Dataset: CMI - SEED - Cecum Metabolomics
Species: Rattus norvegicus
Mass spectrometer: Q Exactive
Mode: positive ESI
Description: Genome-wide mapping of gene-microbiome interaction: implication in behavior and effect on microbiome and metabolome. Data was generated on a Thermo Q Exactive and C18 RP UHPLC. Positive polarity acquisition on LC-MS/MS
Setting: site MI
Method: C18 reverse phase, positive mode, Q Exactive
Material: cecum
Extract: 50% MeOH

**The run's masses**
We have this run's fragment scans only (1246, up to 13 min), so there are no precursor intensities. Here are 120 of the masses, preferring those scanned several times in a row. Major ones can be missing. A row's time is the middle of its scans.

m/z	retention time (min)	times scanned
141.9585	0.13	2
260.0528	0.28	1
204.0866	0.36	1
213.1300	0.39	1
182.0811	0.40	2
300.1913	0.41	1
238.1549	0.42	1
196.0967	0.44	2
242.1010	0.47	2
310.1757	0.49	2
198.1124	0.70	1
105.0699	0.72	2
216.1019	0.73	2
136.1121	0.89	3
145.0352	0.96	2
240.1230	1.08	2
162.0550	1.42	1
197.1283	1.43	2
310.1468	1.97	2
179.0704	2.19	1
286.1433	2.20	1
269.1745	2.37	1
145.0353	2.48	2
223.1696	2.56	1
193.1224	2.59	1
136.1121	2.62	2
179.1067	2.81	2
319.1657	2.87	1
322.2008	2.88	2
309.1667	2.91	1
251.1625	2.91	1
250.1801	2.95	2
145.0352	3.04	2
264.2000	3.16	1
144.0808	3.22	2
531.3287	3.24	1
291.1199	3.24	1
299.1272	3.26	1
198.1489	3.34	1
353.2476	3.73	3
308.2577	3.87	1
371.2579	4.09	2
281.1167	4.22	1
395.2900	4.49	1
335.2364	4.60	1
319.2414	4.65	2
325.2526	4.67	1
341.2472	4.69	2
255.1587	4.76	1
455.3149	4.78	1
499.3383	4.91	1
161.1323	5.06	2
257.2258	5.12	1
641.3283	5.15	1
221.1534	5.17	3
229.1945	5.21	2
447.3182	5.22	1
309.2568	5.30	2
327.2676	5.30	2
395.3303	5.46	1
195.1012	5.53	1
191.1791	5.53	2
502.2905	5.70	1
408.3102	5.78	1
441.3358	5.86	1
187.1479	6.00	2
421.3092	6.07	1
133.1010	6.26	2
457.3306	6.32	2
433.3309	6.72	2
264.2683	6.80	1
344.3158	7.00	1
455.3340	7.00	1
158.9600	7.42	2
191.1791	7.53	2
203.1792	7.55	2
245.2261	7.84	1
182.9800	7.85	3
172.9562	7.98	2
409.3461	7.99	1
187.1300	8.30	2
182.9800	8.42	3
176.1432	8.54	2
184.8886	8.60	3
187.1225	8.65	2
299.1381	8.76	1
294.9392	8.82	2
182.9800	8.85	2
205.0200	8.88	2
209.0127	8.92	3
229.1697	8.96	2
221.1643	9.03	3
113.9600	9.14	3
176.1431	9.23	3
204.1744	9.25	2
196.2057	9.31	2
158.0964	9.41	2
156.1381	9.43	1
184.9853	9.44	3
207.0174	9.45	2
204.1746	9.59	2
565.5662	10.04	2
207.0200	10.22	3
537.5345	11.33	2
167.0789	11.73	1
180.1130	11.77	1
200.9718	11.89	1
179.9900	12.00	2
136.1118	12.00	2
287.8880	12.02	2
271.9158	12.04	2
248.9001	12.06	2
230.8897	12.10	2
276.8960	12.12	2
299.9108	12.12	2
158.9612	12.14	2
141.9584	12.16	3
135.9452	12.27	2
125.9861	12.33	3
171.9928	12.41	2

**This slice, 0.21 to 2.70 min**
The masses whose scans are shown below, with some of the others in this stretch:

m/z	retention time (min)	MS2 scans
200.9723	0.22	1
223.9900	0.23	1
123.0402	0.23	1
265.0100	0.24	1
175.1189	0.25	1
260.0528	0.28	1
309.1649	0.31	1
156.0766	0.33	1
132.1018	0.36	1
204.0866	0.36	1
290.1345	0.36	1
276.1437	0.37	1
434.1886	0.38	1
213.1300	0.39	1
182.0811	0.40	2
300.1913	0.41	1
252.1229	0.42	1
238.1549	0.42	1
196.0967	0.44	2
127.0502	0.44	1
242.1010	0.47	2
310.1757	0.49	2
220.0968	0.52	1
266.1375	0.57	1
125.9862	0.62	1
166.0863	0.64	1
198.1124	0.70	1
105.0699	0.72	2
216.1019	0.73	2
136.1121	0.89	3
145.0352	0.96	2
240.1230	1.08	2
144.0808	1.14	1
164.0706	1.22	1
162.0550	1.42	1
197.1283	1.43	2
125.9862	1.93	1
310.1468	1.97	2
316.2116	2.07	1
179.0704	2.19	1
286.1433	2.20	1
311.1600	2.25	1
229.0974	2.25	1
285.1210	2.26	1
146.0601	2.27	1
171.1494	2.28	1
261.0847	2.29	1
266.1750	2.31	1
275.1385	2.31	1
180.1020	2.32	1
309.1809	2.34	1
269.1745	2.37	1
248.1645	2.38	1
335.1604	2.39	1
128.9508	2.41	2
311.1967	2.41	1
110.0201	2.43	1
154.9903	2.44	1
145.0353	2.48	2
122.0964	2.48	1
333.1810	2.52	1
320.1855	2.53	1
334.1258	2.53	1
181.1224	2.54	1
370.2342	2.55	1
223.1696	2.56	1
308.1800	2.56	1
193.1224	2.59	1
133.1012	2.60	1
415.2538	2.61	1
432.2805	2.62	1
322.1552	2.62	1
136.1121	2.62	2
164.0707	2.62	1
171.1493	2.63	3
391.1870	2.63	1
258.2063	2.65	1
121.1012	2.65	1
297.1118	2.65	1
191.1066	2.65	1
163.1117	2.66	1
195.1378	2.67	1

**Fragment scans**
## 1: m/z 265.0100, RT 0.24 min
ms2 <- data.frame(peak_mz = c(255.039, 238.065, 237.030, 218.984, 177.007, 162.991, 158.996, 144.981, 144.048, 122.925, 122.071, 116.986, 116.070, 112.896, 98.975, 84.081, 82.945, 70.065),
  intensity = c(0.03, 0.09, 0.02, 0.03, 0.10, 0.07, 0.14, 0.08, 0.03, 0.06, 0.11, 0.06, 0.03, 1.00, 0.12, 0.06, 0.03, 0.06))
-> No formula scored well. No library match.

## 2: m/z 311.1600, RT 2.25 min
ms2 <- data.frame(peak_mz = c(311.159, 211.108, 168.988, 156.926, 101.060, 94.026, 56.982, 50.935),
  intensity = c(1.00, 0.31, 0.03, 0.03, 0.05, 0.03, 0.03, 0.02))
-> C15H23N2O5+; most likely C15H22N2O5 as [M+H]+. No structure assigned. This scan alone may not settle the call. Estimated probability 0.77.
Peak formulas, by exact mass: m/z 101.060 C5H9O2+ | m/z 211.108 C10H15N2O3+ | m/z 311.159 precursor

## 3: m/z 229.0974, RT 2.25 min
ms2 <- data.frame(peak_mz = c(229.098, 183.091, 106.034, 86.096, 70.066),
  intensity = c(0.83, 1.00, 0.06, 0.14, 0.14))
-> Ion formula probably C13H13N2O2+. Estimated probability 0.76.
Candidates for C13H12N2O2 [M+H]+, with the chance of each: CC1=NC(C(=O)O)Cc2c1[nH]c1ccccc21 (0.32) | something else (0.68)
Peak formulas, by exact mass: m/z 70.066 C4H8N+ | m/z 183.091 C12H11N2+ loss of CH2O2 | m/z 229.098 precursor

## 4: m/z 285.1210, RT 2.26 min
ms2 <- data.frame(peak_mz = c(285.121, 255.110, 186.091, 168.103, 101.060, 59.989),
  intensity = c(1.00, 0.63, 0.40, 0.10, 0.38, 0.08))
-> C14H18N2NaO3+; most likely C14H18N2O3 as [M+Na]+. No structure assigned. This scan alone may not settle the call. Estimated probability 0.73.
Peak formulas, by exact mass: m/z 101.060 C5H9O2+ | m/z 168.103 C9H14NO2+ | m/z 186.091 C12H12NO+ loss of C2H6NNaO2 | m/z 255.110 C13H16N2NaO2+ loss of CH2O | m/z 285.121 precursor

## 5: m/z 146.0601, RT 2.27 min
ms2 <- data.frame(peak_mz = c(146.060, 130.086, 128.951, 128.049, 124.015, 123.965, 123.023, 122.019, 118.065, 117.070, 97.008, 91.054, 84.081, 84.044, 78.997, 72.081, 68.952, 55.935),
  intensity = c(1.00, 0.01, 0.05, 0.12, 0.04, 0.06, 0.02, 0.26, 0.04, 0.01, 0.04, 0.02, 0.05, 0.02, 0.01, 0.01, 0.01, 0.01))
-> Composition C9H8NO+; not identified further.

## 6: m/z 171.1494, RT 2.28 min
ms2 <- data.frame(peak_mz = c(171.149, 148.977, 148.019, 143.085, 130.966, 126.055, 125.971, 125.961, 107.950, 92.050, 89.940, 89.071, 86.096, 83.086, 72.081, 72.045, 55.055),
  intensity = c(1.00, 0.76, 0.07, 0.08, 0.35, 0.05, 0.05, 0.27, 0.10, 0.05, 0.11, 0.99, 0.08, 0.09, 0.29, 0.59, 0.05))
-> Tentatively 3-Cyclohexyl-1,1-dimethylurea, CN(C)C(=O)NC1CCCCC1 (C9H18N2O, [M+H]+). Estimated probability 0.59.
Candidates for C9H18N2O [M+H]+, with the chance of each: 3-Cyclohexyl-1,1-dimethylurea, CN(C)C(=O)NC1CCCCC1 (0.59) | something else (0.41)
Peak formulas, by exact mass: m/z 55.055 C4H7+ | m/z 72.045 C3H6NO+ loss of C6H13N | m/z 72.081 C4H10N+ loss of C5H9NO | m/z 83.086 C6H11+ loss of C3H8N2O | m/z 86.096 C5H12N+ loss of C4H7NO | m/z 89.071 C3H9N2O+ loss of C6H10 | m/z 92.050 C6H6N+ | m/z 171.149 precursor

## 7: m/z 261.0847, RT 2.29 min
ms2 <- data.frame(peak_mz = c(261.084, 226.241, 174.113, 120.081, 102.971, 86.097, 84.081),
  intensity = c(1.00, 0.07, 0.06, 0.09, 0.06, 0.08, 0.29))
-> By mass alone: 120.081 C8H10N+, 86.097 C5H12N+, 84.081 C5H10N+. Possible markers: 120.081 (phenylalanine immonium), 86.097 (leucine or isoleucine immonium), 84.081 (lysine or pipecolate immonium). No formula scored well. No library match.

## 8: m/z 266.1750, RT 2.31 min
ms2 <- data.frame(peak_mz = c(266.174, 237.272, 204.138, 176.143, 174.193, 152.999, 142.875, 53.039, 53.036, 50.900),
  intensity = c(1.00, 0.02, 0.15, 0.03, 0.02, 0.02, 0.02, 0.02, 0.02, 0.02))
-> C15H24NO3+; most likely C15H23NO3 as [M+H]+. No structure assigned. Estimated probability 0.87.
Peak formulas, by exact mass: m/z 53.039 C4H5+ | m/z 176.143 C12H18N+ loss of C3H6O3 | m/z 204.138 C13H18NO+ loss of C2H6O2 | m/z 266.174 precursor

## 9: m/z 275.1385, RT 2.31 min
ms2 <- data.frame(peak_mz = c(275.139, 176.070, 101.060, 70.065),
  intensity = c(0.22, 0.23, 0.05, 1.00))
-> C15H19N2O3+; most likely C15H18N2O3 as [M+H]+. No structure assigned. Estimated probability 0.78.
Peak formulas, by exact mass: m/z 70.065 C4H8N+ | m/z 101.060 C5H9O2+ | m/z 176.070 C10H10NO2+ loss of C5H9NO | m/z 275.139 precursor

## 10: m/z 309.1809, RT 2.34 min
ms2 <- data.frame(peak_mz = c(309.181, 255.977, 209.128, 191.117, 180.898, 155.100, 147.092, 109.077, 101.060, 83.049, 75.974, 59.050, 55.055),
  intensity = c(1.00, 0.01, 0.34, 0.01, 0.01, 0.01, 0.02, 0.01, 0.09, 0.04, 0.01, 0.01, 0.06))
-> Ion formula probably C16H25N2O4+. Estimated probability 0.58.
Peak formulas, by exact mass: m/z 55.055 C4H7+ | m/z 83.049 C5H7O+ | m/z 101.060 C5H9O2+ | m/z 147.092 C9H11N2+ | m/z 209.128 C11H17N2O2+ | m/z 309.181 precursor

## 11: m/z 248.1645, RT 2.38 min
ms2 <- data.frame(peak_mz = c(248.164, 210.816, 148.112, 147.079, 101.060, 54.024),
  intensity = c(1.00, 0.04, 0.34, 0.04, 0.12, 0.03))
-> C15H22NO2+; most likely C15H21NO2 as [M+H]+. No structure assigned. Estimated probability 0.78.
Peak formulas, by exact mass: m/z 101.060 C5H9O2+ | m/z 148.112 C10H14N+ | m/z 248.164 precursor

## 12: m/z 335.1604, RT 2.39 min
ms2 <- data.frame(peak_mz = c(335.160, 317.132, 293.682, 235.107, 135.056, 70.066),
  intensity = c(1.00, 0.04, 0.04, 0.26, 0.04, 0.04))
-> C17H23N2O5+; most likely C17H22N2O5 as [M+H]+. No structure assigned. This scan alone may not settle the call. Estimated probability 0.74.
Peak formulas, by exact mass: m/z 70.066 C4H8N+ | m/z 135.056 C7H7N2O+ | m/z 235.107 C12H15N2O3+ | m/z 335.160 precursor

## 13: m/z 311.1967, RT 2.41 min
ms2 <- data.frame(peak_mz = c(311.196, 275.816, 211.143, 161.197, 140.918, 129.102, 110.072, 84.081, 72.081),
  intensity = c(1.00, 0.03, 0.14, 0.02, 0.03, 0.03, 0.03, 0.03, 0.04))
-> C16H27N2O4+; most likely C16H26N2O4 as [M+H]+. No structure assigned. This scan alone may not settle the call. Estimated probability 0.76.
Peak formulas, by exact mass: m/z 72.081 C4H10N+ | m/z 84.081 C5H10N+ | m/z 129.102 C6H13N2O+ | m/z 211.143 C11H19N2O2+ | m/z 311.196 precursor

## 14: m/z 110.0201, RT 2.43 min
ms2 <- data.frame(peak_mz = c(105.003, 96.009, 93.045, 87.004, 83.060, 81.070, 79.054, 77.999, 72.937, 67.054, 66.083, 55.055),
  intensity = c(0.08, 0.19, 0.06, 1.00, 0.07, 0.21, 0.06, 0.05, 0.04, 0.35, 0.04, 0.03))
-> No formula scored well. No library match.

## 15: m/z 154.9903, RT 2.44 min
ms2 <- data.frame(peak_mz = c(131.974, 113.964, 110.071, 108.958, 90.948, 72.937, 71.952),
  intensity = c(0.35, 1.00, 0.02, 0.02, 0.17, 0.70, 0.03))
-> Reads as inorganic or metal-containing ion. Estimated probability 0.80.

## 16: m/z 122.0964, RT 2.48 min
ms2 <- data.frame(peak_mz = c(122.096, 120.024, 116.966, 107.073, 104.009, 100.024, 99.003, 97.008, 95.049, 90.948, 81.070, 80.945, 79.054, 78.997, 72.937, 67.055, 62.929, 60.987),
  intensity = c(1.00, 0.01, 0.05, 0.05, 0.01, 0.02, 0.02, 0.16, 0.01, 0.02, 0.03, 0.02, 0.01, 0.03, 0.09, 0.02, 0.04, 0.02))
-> Composition C8H12N+; not identified further. This scan alone may not settle the call.

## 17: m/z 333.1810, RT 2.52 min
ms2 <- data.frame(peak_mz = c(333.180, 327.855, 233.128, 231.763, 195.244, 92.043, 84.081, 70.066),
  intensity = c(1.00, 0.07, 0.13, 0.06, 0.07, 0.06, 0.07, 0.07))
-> Ion formula probably C18H25N2O4+. Estimated probability 0.57.
Candidates for C18H24N2O4 [M+H]+, with the chance of each: CC(=O)c1ccc(NC(=O)C2CCCN2C(=O)OC(C)(C)C)cc1 (0.16) | something else (0.84)
Peak formulas, by exact mass: m/z 70.066 C4H8N+ | m/z 84.081 C5H10N+ | m/z 233.128 C13H17N2O2+ | m/z 333.180 precursor

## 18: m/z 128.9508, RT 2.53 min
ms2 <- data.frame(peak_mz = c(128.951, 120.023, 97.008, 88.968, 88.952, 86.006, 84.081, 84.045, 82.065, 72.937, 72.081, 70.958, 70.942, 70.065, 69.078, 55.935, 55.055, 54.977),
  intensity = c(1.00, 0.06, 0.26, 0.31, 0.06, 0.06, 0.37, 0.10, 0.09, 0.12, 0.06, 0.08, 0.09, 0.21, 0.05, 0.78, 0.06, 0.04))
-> Reads as inorganic or metal-containing ion. Estimated probability 0.80.

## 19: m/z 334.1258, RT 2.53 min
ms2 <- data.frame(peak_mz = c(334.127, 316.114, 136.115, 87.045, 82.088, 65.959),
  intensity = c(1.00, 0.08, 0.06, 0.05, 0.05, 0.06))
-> Ion formula probably C15H21NNaO6+. This scan alone may not settle the call.

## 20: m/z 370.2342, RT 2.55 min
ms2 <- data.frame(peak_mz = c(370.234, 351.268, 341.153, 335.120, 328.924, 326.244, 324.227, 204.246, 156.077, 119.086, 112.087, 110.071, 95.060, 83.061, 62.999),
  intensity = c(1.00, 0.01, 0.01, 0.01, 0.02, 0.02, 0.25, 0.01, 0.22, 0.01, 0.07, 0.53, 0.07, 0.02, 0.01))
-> Ion formula probably C18H32N3O5+. Estimated probability 0.84. Likely class: Carboxylic acids and derivatives.
Peak formulas, by exact mass: m/z 95.060 C5H7N2+ | m/z 110.071 C5H8N3+ | m/z 112.087 C5H10N3+ | m/z 156.077 C6H10N3O2+ | m/z 324.227 C17H30N3O3+ loss of CH2O2 | m/z 326.244 C17H32N3O3+ loss of CO2 | m/z 370.234 precursor

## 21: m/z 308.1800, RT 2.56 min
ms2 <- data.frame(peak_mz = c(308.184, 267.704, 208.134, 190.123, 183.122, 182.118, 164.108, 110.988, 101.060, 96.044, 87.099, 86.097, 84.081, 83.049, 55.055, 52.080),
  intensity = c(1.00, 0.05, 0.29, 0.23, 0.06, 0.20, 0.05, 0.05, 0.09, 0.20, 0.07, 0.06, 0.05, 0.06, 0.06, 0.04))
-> By mass alone: 101.060 C5H9O2+, 96.044 C5H6NO+, 86.097 C5H12N+, 84.081 C5H10N+, 83.049 C5H7O+, 55.055 C4H7+. Possible markers: 86.097 (leucine or isoleucine immonium), 84.081 (lysine or pipecolate immonium). No formula scored well. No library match.

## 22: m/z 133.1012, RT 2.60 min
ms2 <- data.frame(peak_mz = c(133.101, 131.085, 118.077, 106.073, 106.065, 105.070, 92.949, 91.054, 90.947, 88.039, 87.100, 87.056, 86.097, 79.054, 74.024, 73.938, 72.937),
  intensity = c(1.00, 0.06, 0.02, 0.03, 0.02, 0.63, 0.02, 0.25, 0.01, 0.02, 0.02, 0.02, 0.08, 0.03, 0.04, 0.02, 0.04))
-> Mass differences fit C2H4 to 105.070, C3H6 to 91.054. By mass alone: 131.085 C10H11+, 105.070 C8H9+, 91.054 C7H7+. Possible markers: 91.054 (benzyl or tropylium). No formula scored well. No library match.

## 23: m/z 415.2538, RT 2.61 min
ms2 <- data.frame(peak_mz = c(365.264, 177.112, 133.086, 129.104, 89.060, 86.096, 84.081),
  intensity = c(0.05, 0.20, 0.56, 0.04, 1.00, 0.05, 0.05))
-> [M+H]+ of C18H38O10: Nonaethylene glycol, OCCOCCOCCOCCOCCOCCOCCOCCOCCO. Estimated probability 0.91. Likely class: Organooxygen compounds.
Candidates for C18H38O10 [M+H]+, with the chance of each: Nonaethylene glycol, OCCOCCOCCOCCOCCOCCOCCOCCOCCO (0.91) | something else (0.09)
Peak formulas, by exact mass: m/z 89.060 C4H9O2+ (*CCOCCO) | m/z 133.086 C6H13O3+ (*CCOCCOCCO) | m/z 177.112 C8H17O4+ (*CCOCCOCCOCCO)

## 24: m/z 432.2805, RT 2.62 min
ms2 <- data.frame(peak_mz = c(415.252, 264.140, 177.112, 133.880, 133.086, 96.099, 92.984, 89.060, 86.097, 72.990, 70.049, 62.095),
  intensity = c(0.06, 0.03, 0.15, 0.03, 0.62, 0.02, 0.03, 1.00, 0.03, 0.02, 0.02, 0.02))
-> Appears at about the same time as scan 23, and the two masses fit one molecule, C18H38O10, as [M+H]+ there and [M+NH4]+ here. Likely Nonaethylene glycol, OCCOCCOCCOCCOCCOCCOCCOCCOCCO (C18H38O10, [M+NH4]+). Estimated probability 0.87. Likely class: Organooxygen compounds.
Candidates for C18H38O10 [M+NH4]+, with the chance of each: Nonaethylene glycol, OCCOCCOCCOCCOCCOCCOCCOCCOCCO (0.87) | something else (0.13)
Peak formulas, by exact mass: m/z 89.060 C4H9O2+ (*CCOCCO) | m/z 133.086 C6H13O3+ (*CCOCCOCCO) | m/z 177.112 C8H17O4+ (*CCOCCOCCOCCO) | m/z 415.252 C18H39O10+ loss of NH3

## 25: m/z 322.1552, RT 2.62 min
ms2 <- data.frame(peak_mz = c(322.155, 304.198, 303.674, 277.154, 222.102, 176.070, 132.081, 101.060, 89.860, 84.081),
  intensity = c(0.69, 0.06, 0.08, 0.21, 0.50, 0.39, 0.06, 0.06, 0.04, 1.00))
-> By mass alone: 132.081 C9H10N+, 101.060 C5H9O2+, 84.081 C5H10N+. Possible markers: 84.081 (lysine or pipecolate immonium). Formula candidates: C19H20N3O2+ 0.16. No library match.

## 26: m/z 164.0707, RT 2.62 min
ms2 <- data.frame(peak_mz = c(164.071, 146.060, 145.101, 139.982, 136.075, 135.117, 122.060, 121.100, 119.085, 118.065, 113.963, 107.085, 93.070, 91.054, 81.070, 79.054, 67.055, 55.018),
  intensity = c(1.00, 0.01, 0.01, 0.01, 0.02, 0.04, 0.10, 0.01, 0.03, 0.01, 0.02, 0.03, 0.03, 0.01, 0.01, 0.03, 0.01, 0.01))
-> C9H10NO2+; most likely C9H9NO2 as [M+H]+. No structure assigned. This scan alone may not settle the call. Estimated probability 0.74.
Candidates for C9H9NO2 [M+H]+, with the chance of each: 7-Hydroxy-3,4-dihydrocarbostyril, O=C1CCc2ccc(O)cc2N1 (0.09) | O=C1CCc2cc(O)ccc2N1 (0.03) | something else (0.88)
Peak formulas, by exact mass: m/z 55.018 C3H3O+ | m/z 67.055 C5H7+ loss of C4H3NO2 | m/z 79.054 C6H7+ loss of C3H3NO2 | m/z 81.070 C6H9+ loss of C3HNO2 | m/z 91.054 C7H7+ loss of C2H3NO2 | m/z 93.070 C7H9+ loss of C2HNO2 | m/z 118.065 C8H8N+ loss of CH2O2 | m/z 122.060 C7H8NO+ loss of C2H2O | m/z 136.075 C8H10NO+ loss of CO | m/z 146.060 C9H8NO+ loss of H2O | m/z 164.071 precursor

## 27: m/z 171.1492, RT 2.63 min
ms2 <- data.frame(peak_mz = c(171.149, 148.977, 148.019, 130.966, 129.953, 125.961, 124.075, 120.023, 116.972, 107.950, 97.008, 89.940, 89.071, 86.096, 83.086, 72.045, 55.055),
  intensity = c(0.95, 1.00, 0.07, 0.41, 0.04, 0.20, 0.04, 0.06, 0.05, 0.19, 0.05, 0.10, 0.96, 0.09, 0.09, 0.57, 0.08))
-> Ion formula probably C9H19N2O+.

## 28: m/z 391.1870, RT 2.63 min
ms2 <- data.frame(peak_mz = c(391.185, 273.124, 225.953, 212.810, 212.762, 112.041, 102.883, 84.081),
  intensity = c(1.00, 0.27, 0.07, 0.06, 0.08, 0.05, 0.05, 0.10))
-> Ion formula probably C20H27N2O6+. This scan alone may not settle the call. Estimated probability 0.70.
Peak formulas, by exact mass: m/z 84.081 C5H10N+ | m/z 273.124 C15H17N2O3+ | m/z 391.185 precursor

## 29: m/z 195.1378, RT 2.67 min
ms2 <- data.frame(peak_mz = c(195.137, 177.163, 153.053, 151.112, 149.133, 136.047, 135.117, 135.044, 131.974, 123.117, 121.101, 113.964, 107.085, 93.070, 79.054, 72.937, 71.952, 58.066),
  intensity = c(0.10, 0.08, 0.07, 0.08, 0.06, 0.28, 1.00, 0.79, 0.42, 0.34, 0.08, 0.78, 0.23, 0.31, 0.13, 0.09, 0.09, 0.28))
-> C12H19O2+; most likely C12H18O2 as [M+H]+. No structure assigned.

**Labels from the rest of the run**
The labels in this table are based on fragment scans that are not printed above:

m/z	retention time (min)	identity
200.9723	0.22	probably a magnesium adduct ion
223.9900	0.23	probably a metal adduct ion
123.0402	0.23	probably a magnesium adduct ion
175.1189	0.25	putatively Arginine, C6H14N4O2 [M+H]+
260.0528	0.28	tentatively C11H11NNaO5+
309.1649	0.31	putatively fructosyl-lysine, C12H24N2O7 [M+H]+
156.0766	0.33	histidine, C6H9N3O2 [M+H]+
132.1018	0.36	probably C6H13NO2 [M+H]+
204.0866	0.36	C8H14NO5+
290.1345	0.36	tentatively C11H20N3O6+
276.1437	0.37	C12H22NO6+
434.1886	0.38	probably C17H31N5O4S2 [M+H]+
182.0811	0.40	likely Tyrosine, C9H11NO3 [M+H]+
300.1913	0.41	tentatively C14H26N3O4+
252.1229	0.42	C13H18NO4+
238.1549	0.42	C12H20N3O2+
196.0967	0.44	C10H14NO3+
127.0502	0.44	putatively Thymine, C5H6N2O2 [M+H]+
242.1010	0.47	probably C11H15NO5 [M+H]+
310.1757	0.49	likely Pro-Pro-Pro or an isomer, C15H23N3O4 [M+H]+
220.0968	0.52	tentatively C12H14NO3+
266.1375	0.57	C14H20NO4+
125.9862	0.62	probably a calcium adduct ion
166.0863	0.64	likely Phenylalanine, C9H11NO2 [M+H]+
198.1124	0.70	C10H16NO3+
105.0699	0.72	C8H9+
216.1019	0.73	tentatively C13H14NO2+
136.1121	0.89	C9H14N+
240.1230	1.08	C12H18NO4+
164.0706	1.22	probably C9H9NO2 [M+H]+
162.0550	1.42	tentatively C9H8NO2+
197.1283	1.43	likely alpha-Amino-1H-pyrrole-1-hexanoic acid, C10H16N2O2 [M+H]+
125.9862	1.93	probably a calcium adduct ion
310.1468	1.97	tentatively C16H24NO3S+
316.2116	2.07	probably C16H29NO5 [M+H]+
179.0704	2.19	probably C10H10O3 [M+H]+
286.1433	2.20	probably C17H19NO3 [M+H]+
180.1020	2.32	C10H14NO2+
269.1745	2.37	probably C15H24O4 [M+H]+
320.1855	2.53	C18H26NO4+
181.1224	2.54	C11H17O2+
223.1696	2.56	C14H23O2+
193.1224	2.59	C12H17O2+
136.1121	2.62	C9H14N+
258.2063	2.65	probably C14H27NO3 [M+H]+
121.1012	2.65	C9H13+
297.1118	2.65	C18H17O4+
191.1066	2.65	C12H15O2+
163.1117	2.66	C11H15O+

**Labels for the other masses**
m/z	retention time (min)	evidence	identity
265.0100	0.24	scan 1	unknown
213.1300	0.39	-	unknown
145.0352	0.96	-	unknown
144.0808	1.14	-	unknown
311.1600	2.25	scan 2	probably C15H22N2O5 [M+H]+
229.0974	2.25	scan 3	tentatively C13H13N2O2+
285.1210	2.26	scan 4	probably C14H18N2O3 [M+Na]+
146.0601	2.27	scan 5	probably C9H8NO+
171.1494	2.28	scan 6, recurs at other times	tentatively 3-Cyclohexyl-1,1-dimethylurea, C9H18N2O [M+H]+ (perhaps background, or a peak's tail)
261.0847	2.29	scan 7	unknown
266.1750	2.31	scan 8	probably C15H23NO3 [M+H]+
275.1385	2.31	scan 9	probably C15H18N2O3 [M+H]+
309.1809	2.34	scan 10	tentatively C16H25N2O4+
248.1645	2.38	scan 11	probably C15H21NO2 [M+H]+
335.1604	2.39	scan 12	probably C17H22N2O5 [M+H]+
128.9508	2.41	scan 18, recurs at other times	probably an inorganic or metal-containing ion (perhaps background, or a peak's tail)
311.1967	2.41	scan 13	probably C16H26N2O4 [M+H]+
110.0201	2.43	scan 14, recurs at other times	unknown (perhaps background, or a peak's tail)
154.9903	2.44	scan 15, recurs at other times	probably an inorganic or metal-containing ion (perhaps background, or a peak's tail)
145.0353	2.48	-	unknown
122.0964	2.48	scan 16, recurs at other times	probably C8H12N+ (perhaps background, or a peak's tail)
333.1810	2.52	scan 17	tentatively C18H25N2O4+
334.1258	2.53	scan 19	tentatively C15H21NNaO6+
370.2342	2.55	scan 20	tentatively C18H32N3O5+
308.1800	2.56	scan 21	unknown
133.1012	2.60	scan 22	unknown
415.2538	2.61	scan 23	Nonaethylene glycol, C18H38O10 [M+H]+, usually a lab contaminant
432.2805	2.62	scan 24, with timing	probably [M+NH4]+ of the molecule that gives 415.2538 (Nonaethylene glycol), usually a lab contaminant
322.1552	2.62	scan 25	unknown
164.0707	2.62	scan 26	probably C9H9NO2 [M+H]+
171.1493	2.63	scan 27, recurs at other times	tentatively C9H19N2O+ (perhaps background, or a peak's tail)
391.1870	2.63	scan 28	tentatively C20H27N2O6+
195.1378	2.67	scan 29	probably C12H18O2 [M+H]+

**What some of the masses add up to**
- At 2.61 min, 2 masses probably come from one molecule, Nonaethylene glycol (C18H38O10), usually a lab contaminant: 415.2538 [M+H]+ and 432.2805 [M+NH4]+.